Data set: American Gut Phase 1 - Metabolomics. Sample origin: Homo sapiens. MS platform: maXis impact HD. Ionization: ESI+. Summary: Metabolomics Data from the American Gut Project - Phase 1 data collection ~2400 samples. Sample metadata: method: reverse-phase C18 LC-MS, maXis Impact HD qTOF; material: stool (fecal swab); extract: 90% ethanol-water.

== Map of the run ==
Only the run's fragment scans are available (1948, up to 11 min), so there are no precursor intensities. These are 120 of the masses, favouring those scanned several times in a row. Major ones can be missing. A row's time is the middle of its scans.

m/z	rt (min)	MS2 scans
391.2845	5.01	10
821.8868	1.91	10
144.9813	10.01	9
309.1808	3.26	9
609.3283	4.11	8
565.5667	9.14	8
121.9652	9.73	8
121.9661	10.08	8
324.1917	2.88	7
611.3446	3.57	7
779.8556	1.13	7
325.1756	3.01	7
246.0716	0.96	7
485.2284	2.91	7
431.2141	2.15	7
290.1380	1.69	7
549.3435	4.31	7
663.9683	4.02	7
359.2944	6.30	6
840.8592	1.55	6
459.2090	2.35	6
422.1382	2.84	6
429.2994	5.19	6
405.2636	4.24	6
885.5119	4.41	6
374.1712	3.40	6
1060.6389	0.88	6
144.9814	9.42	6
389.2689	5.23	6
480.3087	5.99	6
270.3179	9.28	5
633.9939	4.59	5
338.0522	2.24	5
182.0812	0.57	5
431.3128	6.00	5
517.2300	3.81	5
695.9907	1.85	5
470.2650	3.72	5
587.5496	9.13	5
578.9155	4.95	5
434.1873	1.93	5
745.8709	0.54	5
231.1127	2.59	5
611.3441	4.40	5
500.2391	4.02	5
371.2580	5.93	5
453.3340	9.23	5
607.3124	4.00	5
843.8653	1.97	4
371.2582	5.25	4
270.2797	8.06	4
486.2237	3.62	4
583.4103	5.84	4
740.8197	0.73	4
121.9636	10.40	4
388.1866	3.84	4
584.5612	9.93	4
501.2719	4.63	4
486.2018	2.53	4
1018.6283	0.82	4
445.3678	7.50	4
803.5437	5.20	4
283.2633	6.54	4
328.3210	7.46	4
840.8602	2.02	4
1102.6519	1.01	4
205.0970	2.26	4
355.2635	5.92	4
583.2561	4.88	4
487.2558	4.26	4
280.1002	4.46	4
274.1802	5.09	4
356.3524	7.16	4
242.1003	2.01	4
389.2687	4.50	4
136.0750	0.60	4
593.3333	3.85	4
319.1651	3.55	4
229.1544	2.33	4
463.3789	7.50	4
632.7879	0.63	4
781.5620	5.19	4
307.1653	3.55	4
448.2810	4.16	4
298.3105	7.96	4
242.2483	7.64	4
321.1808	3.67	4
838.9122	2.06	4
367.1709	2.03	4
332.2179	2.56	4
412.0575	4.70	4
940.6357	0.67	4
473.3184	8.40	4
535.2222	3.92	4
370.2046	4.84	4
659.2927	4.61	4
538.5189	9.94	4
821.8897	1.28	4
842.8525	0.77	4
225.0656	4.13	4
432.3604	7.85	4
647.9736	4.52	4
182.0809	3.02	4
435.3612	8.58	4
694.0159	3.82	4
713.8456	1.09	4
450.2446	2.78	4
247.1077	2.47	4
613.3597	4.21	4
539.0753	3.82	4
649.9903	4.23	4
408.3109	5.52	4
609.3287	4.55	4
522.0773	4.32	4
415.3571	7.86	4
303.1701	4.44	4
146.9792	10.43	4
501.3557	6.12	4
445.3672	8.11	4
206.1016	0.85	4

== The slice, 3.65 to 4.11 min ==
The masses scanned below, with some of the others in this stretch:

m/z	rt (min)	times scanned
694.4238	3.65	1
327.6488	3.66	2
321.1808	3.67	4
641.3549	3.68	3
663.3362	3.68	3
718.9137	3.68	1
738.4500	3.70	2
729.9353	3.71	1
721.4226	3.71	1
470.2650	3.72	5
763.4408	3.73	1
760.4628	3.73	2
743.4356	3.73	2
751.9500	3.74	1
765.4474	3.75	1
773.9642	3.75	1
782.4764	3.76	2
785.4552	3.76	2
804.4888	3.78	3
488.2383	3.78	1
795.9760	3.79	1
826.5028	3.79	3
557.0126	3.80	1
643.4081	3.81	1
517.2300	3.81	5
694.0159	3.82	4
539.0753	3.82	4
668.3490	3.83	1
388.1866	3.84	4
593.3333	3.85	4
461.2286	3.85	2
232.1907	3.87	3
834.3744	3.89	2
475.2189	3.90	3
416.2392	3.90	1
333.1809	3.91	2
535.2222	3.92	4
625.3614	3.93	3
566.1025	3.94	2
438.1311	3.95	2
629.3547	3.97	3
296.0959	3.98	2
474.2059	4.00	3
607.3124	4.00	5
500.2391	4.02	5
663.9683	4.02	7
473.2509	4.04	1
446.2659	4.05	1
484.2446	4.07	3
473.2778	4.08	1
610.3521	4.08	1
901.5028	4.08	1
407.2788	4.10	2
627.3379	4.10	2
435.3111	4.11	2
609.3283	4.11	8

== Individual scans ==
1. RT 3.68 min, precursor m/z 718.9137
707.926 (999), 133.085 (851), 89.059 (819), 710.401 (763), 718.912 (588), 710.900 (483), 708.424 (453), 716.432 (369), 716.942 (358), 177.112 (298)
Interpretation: Low-mass fragments fit 89.059 C4H9O2+.

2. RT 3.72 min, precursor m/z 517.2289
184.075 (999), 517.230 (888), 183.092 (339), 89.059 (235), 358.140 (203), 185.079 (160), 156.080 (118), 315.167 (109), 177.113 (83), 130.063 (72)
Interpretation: Low-mass fragments fit 156.080 C11H10N+, 89.059 C4H9O2+.

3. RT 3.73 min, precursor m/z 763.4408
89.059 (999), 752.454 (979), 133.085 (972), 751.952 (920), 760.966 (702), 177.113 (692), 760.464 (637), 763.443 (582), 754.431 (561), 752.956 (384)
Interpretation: Low-mass fragments fit 89.059 C4H9O2+.

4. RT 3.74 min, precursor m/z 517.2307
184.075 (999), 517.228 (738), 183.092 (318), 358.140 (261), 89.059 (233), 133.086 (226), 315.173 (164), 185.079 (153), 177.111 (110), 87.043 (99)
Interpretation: Low-mass fragments fit 133.086 C6H13O3+, 89.059 C4H9O2+, 87.043 C4H7O2+.

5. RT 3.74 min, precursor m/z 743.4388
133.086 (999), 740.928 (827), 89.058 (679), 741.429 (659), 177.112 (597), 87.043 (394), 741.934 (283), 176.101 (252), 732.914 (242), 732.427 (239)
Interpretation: Low-mass fragments fit 133.086 C6H13O3+, 87.043 C4H7O2+.

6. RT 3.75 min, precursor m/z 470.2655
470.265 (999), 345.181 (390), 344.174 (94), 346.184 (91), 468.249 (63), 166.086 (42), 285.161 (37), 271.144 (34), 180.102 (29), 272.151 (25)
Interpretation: Ion formula probably C26H36N3O5+. May be an in-source fragment.
Peak formulas, by exact mass: 166.086 = C9H12NO2+; 180.102 = C10H14NO2+; 271.144 = C16H19N2O2+; 345.181 = C19H25N2O4+; 470.265 = C26H36N3O5+ precursor

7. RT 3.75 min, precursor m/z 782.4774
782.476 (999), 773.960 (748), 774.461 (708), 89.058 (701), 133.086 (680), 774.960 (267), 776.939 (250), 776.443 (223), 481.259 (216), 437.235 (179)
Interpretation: Low-mass fragments fit 133.086 C6H13O3+.

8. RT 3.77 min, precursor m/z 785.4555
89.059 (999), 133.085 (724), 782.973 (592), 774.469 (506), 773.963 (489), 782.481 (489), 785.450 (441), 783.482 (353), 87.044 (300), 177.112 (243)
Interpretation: Low-mass fragments fit 89.059 C4H9O2+, 87.044 C4H7O2+.

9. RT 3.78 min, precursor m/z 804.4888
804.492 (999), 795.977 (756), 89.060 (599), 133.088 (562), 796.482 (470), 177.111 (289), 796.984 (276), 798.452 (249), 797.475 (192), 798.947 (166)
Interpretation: Low-mass fragments fit 89.060 C4H9O2+.

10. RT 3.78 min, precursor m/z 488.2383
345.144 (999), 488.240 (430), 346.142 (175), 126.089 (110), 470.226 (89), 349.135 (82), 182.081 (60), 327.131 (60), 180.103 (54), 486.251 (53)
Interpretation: Ion formula C25H34N3O7+; adduct and structure open.
Peak formulas, by exact mass: 182.081 = C9H12NO3+; 345.144 = C18H21N2O5+; 346.142 = C22H20NO3+; 470.226 = C25H32N3O6+ (H2O lost); 488.240 = C25H34N3O7+ precursor

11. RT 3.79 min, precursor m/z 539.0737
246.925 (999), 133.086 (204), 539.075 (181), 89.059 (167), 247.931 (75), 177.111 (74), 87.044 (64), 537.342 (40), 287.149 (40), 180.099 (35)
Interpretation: Low-mass fragments fit 133.086 C6H13O3+, 87.044 C4H7O2+.

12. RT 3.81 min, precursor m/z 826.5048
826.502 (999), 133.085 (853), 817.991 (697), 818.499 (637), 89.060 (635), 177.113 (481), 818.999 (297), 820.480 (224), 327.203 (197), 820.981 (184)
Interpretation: Low-mass fragments fit 89.060 C4H9O2+.

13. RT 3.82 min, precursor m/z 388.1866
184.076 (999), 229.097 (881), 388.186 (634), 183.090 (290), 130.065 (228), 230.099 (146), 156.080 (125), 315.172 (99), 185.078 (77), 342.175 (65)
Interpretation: Low-mass fragments fit 156.080 C11H10N+, 130.065 C9H8N+.

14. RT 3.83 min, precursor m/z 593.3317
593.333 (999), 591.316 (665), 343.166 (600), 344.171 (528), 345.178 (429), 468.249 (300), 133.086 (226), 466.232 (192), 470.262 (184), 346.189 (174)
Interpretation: C33H45N4O6+; most likely C33H44N4O6 as [M+H]+. No structure assigned. Class: Tetrapyrroles and derivatives.
Chance of each structure for C33H44N4O6 [M+H]+: 47% Urobilinogen, CCC1=C(C)C(Cc2[nH]c(Cc3[nH]c(CC4NC(=O)C(C)=C4CC)c(C)c3CCC(=O)O)c(CCC(=O)O)c2C)NC1=O; 4% C=CC1=C(C)C(Cc2[nH]c(Cc3[nH]c(CC4NC(=O)C(C)C4CC)c(C)c3CCC(=O)O)c(CCC(=O)O)c2C)NC1=O; 3% CCC1=C(C)C(Cc2[nH]c(Cc3[nH]c(CC4NC(=O)C(CC)=C4C)c(C)c3CCC(=O)O)c(CCC(=O)O)c2C)NC1=O; 46% none of these
Peak formulas, by exact mass: 343.166 = C22H21N3O+•; 344.171 = C19H24N2O4+•; 345.178 = C14H25N4O6+; 346.189 = C19H26N2O4+•; 466.232 = C26H32N3O5+; 468.249 = C26H34N3O5+; 470.262 = C26H36N3O5+; 593.333 = C33H45N4O6+ precursor

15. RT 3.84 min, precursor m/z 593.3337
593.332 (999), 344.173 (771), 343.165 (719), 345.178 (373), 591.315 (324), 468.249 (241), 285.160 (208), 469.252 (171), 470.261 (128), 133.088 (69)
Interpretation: C33H45N4O6+; most likely C33H44N4O6 as [M+H]+. No structure assigned. Class: Tetrapyrroles and derivatives.
Chance of each structure for C33H44N4O6 [M+H]+: 12% CCC1=C(C)C(=O)NC1CC1=NC(=Cc2[nH]c(CC3NC(=O)C(CC)C3C)c(C)c2CCC(=O)O)C(CCC(=O)O)=C1C (in silico); 4% CCC=C(C)C(Cc1[nH]c(C=C2N=C(CC3NC(=O)C(C)=C3CC)C(C)=C2CCC(=O)O)c(CCC(=O)O)c1C)NC=O; 84% none of these
Peak formulas, by exact mass: 285.160 = C17H21N2O2+; 343.165 = C19H23N2O4+; 344.173 = C19H24N2O4+•; 468.249 = C26H34N3O5+; 470.261 = C26H36N3O5+; 593.332 = C33H45N4O6+ precursor

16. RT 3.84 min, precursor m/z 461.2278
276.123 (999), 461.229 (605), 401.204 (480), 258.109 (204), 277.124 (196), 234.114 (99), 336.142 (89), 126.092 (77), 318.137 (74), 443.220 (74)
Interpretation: Ion formula probably C24H33N2O7+.
Peak formulas, by exact mass: 258.109 = C12H18O6+•; 276.123 = C15H18NO4+; 336.142 = C17H22NO6+; 401.204 = C22H29N2O5+ (C2H4O2 lost); 461.229 = C24H33N2O7+ precursor

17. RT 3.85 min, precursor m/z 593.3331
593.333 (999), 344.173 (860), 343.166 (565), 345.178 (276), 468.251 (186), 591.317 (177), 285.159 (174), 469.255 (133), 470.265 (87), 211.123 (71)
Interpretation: C33H45N4O6+; most likely C33H44N4O6 as [M+H]+. No structure assigned. Class: Tetrapyrroles and derivatives.
Chance of each structure for C33H44N4O6 [M+H]+: 12% CCC1=C(C)C(=O)NC1CC1=NC(=Cc2[nH]c(CC3NC(=O)C(CC)C3C)c(C)c2CCC(=O)O)C(CCC(=O)O)=C1C (in silico); 4% CCC=C(C)C(Cc1[nH]c(C=C2N=C(CC3NC(=O)C(C)=C3CC)C(C)=C2CCC(=O)O)c(CCC(=O)O)c1C)NC=O; 84% none of these
Peak formulas, by exact mass: 211.123 = C14H15N2+; 285.159 = C17H21N2O2+; 343.166 = C22H21N3O+•; 344.173 = C19H24N2O4+•; 468.251 = C31H34NO3+; 593.333 = C33H45N4O6+ precursor

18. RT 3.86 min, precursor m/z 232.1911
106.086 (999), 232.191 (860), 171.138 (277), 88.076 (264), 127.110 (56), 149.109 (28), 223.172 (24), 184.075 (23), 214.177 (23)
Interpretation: Ion formula probably C12H26NO3+. This spectrum alone may not be enough to confirm it.
Chance of each structure for C12H25NO3 [M+H]+: 35% N,N-bis(2-hydroxyethyl)octanamide, CCCCCCCC(=O)N(CCO)CCO; 65% none of these
Peak formulas, by exact mass: 88.076 = C4H10NO+; 106.086 = C4H12NO2+; 171.138 = C10H19O2+ (C2H7NO lost); 232.191 = C12H26NO3+ precursor

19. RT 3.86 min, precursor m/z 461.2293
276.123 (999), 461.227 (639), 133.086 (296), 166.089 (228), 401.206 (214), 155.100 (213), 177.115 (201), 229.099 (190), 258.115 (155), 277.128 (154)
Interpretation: C25H29N6O3+; most likely C25H28N6O3 as [M+H]+. No structure assigned. This scan alone may not settle the call.
Peak formulas, by exact mass: 229.099 = C18H13+; 258.115 = C18H14N2+•; 276.123 = C16H14N5+; 401.206 = C23H25N6O+ (C2H4O2 lost); 461.227 = C25H29N6O3+ precursor

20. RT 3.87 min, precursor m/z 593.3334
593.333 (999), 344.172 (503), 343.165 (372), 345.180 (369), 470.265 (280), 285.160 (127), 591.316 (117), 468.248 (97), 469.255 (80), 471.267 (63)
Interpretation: C33H45N4O6+; most likely C33H44N4O6 as [M+H]+. No structure assigned. Class: Tetrapyrroles and derivatives.
Chance of each structure for C33H44N4O6 [M+H]+: 12% CCC1=C(C)C(=O)NC1CC1=NC(=Cc2[nH]c(CC3NC(=O)C(CC)C3C)c(C)c2CCC(=O)O)C(CCC(=O)O)=C1C (in silico); 4% CCC=C(C)C(Cc1[nH]c(C=C2N=C(CC3NC(=O)C(C)=C3CC)C(C)=C2CCC(=O)O)c(CCC(=O)O)c1C)NC=O; 84% none of these
Peak formulas, by exact mass: 285.160 = C17H21N2O2+; 343.165 = C19H23N2O4+; 344.172 = C19H24N2O4+•; 345.180 = C19H25N2O4+; 468.248 = C26H34N3O5+; 469.255 = C26H35N3O5+•; 470.265 = C26H36N3O5+; 593.333 = C33H45N4O6+ precursor

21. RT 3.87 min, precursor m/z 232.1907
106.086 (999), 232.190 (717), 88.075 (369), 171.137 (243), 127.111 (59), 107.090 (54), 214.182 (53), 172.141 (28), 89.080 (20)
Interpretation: Likely N,N-bis(2-hydroxyethyl)octanamide, CCCCCCCC(=O)N(CCO)CCO (C12H25NO3, [M+H]+). Class: Fatty Acyls.
Chance of each structure for C12H25NO3 [M+H]+: 78% N,N-bis(2-hydroxyethyl)octanamide, CCCCCCCC(=O)N(CCO)CCO; 22% none of these
Peak formulas, by exact mass: 88.075 = C4H10NO+; 106.086 = C4H12NO2+; 127.111 = C8H15O+; 171.137 = C10H19O2+ (C2H7NO lost); 232.190 = C12H26NO3+ precursor

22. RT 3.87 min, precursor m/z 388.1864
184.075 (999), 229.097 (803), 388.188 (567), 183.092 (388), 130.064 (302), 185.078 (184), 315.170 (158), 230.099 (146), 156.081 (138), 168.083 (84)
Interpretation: Level 4: C20H25N3O5 | [M+H]+.
Peak formulas, by exact mass: 130.064 = C9H8N+; 156.081 = C11H10N+; 183.092 = C12H11N2+; 184.075 = C12H10NO+; 229.097 = C13H13N2O2+; 315.170 = C18H23N2O3+ (C2H3NO2 lost); 388.188 = C20H26N3O5+ precursor

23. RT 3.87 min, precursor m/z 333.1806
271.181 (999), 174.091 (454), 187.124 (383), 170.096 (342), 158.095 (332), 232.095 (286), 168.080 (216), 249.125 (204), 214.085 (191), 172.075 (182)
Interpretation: C18H25N2O4+; most likely C18H24N2O4 as [M+H]+. No structure assigned.

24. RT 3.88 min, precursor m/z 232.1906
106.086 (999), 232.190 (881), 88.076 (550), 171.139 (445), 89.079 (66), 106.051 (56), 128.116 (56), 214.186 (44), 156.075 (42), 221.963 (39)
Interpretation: Tentatively N,N-bis(2-hydroxyethyl)octanamide, CCCCCCCC(=O)N(CCO)CCO (C12H25NO3, [M+H]+). This spectrum alone may not be enough to confirm it.
Chance of each structure for C12H25NO3 [M+H]+: 51% N,N-bis(2-hydroxyethyl)octanamide, CCCCCCCC(=O)N(CCO)CCO; 49% none of these
Peak formulas, by exact mass: 88.076 = C4H10NO+; 106.086 = C4H12NO2+; 232.190 = C12H26NO3+ precursor

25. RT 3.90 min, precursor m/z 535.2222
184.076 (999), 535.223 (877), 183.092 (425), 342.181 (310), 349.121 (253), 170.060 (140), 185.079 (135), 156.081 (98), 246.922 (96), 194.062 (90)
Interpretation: Low-mass fragments fit 156.081 C11H10N+. Ranked ion formulas (unconfirmed): C25H35N4O7S+, score 0.40.

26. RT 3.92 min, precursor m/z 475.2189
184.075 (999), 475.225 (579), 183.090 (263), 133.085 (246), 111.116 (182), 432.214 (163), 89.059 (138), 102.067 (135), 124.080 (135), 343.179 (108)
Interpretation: Losses from the precursor: HNCO to 432.214. Low-mass fragments fit 89.059 C4H9O2+.

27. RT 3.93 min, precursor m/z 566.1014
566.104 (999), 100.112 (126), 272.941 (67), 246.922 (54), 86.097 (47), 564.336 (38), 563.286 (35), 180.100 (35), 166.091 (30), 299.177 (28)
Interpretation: Low-mass fragments fit 100.112 C6H14N+, 86.097 C5H12N+.

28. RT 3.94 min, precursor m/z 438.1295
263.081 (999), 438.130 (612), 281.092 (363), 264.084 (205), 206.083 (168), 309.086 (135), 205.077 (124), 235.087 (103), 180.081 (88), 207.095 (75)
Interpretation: C22H20N3O7+; most likely C22H19N3O7 as [M+H]+. No structure assigned. Class: Carboxylic acids and derivatives.
Chance of each structure for C22H19N3O7 [M+H]+: 21% O=C(O)CCC(NC(=O)c1cc2c([nH]c3ccccc32)c(-c2ccc(CO)o2)n1)C(=O)O (in silico); 79% none of these
Peak formulas, by exact mass: 206.083 = C14H10N2+•; 235.087 = C15H11N2O+; 263.081 = C16H11N2O2+; 281.092 = C16H13N2O3+; 309.086 = C17H13N2O4+; 438.130 = C22H20N3O7+ precursor

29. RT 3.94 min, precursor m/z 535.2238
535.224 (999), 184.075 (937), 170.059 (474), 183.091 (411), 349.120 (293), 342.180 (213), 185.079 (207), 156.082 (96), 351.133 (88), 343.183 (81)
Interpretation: Not annotated.

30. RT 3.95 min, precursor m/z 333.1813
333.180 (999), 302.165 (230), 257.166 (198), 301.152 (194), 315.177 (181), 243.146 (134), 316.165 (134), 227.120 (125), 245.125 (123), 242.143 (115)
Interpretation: Ion formula C18H25N2O4+; adduct and structure open. This scan alone may not settle the call.

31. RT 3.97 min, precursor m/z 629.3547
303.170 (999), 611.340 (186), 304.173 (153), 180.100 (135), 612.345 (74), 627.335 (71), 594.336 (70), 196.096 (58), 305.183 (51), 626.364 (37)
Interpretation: Ranked ion formulas (unconfirmed): C33H49N4O8+, score 0.14.

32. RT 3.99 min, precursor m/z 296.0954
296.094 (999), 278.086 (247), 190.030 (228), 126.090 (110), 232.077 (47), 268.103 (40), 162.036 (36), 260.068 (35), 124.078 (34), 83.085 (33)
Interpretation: Low-mass fragments fit 83.085 C6H11+.

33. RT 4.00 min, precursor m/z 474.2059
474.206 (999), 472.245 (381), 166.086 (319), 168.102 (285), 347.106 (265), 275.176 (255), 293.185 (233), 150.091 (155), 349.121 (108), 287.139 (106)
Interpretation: Low-mass fragments fit 168.102 C9H14NO2+, 150.091 C9H12NO+.

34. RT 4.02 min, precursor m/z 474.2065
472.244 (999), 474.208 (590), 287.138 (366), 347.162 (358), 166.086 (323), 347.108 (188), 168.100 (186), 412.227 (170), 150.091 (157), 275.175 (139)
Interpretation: Low-mass fragments fit 150.091 C9H12NO+.

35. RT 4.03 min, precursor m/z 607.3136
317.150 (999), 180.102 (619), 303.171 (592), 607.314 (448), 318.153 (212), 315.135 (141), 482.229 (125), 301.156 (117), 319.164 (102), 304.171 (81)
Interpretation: C33H43N4O7+; most likely C33H42N4O7 as [M+H]+. No structure assigned. Class: Tetrapyrroles and derivatives.
Peak formulas, by exact mass: 180.102 = C10H14NO2+; 301.156 = C20H19N3+•; 303.171 = C17H23N2O3+; 315.135 = C20H17N3O+•; 317.150 = C17H21N2O4+; 319.164 = C17H23N2O4+

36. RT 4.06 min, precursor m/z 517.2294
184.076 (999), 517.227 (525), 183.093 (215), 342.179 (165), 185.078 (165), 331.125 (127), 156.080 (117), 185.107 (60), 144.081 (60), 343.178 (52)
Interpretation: Low-mass fragments fit 156.080 C11H10N+, 144.081 C10H10N+.

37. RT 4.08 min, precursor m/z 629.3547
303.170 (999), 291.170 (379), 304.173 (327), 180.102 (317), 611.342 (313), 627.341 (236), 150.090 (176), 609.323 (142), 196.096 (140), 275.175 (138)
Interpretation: Ion formula probably C33H49N4O8+.
Peak formulas, by exact mass: 150.090 = C7H10N4+•; 180.102 = C10H14NO2+; 196.096 = C10H14NO3+; 275.175 = C16H23N2O2+; 291.170 = C16H23N2O3+; 303.170 = C17H23N2O3+; 611.342 = C33H47N4O7+ (H2O lost)

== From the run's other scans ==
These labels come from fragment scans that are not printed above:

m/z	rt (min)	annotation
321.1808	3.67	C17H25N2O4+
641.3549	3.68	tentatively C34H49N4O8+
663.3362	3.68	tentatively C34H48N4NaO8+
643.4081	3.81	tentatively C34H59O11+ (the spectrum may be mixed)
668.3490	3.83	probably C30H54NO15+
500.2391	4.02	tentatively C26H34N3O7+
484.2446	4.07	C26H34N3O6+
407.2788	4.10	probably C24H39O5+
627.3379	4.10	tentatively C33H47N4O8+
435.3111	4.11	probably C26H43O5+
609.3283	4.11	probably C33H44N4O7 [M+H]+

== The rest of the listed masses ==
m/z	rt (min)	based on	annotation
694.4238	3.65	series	probably a PEG-type polymer or detergent, in a series with steps of C2H4O
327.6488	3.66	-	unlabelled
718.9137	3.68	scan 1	unlabelled
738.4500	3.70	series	probably a PEG-type polymer or detergent, in a series with steps of C2H4O
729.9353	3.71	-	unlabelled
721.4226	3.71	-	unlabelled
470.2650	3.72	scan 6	tentatively C26H36N3O5+
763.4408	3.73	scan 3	unlabelled
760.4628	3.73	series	probably a PEG-type polymer or detergent, in a series with steps of C2H4O
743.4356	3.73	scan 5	unlabelled
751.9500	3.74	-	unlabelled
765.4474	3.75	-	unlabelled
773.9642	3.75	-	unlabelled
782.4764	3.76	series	probably a PEG-type polymer or detergent, in a series with steps of C2H4O
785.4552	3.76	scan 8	unlabelled
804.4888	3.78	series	probably a PEG-type polymer or detergent, in a series with steps of C2H4O
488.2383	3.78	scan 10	C25H34N3O7+
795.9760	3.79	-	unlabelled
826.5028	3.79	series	probably a PEG-type polymer or detergent, in a series with steps of C2H4O
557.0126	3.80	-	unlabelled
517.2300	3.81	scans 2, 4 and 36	unlabelled
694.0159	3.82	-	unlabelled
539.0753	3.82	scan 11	unlabelled
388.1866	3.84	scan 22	probably C20H25N3O5 [M+H]+
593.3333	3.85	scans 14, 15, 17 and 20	probably C33H44N4O6 [M+H]+
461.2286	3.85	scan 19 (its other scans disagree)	probably C25H28N6O3 [M+H]+
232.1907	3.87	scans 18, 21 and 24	likely N,N-bis(2-hydroxyethyl)octanamide, C12H25NO3 [M+H]+, usually a lab contaminant
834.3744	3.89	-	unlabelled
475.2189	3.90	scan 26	unlabelled
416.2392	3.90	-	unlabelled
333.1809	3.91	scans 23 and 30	probably C18H24N2O4 [M+H]+
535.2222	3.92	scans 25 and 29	unlabelled
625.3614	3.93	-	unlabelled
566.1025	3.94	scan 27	unlabelled
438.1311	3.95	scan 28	probably C22H19N3O7 [M+H]+
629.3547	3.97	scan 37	tentatively C33H49N4O8+
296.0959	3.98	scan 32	unlabelled
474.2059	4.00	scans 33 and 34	unlabelled
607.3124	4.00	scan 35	probably C33H42N4O7 [M+H]+
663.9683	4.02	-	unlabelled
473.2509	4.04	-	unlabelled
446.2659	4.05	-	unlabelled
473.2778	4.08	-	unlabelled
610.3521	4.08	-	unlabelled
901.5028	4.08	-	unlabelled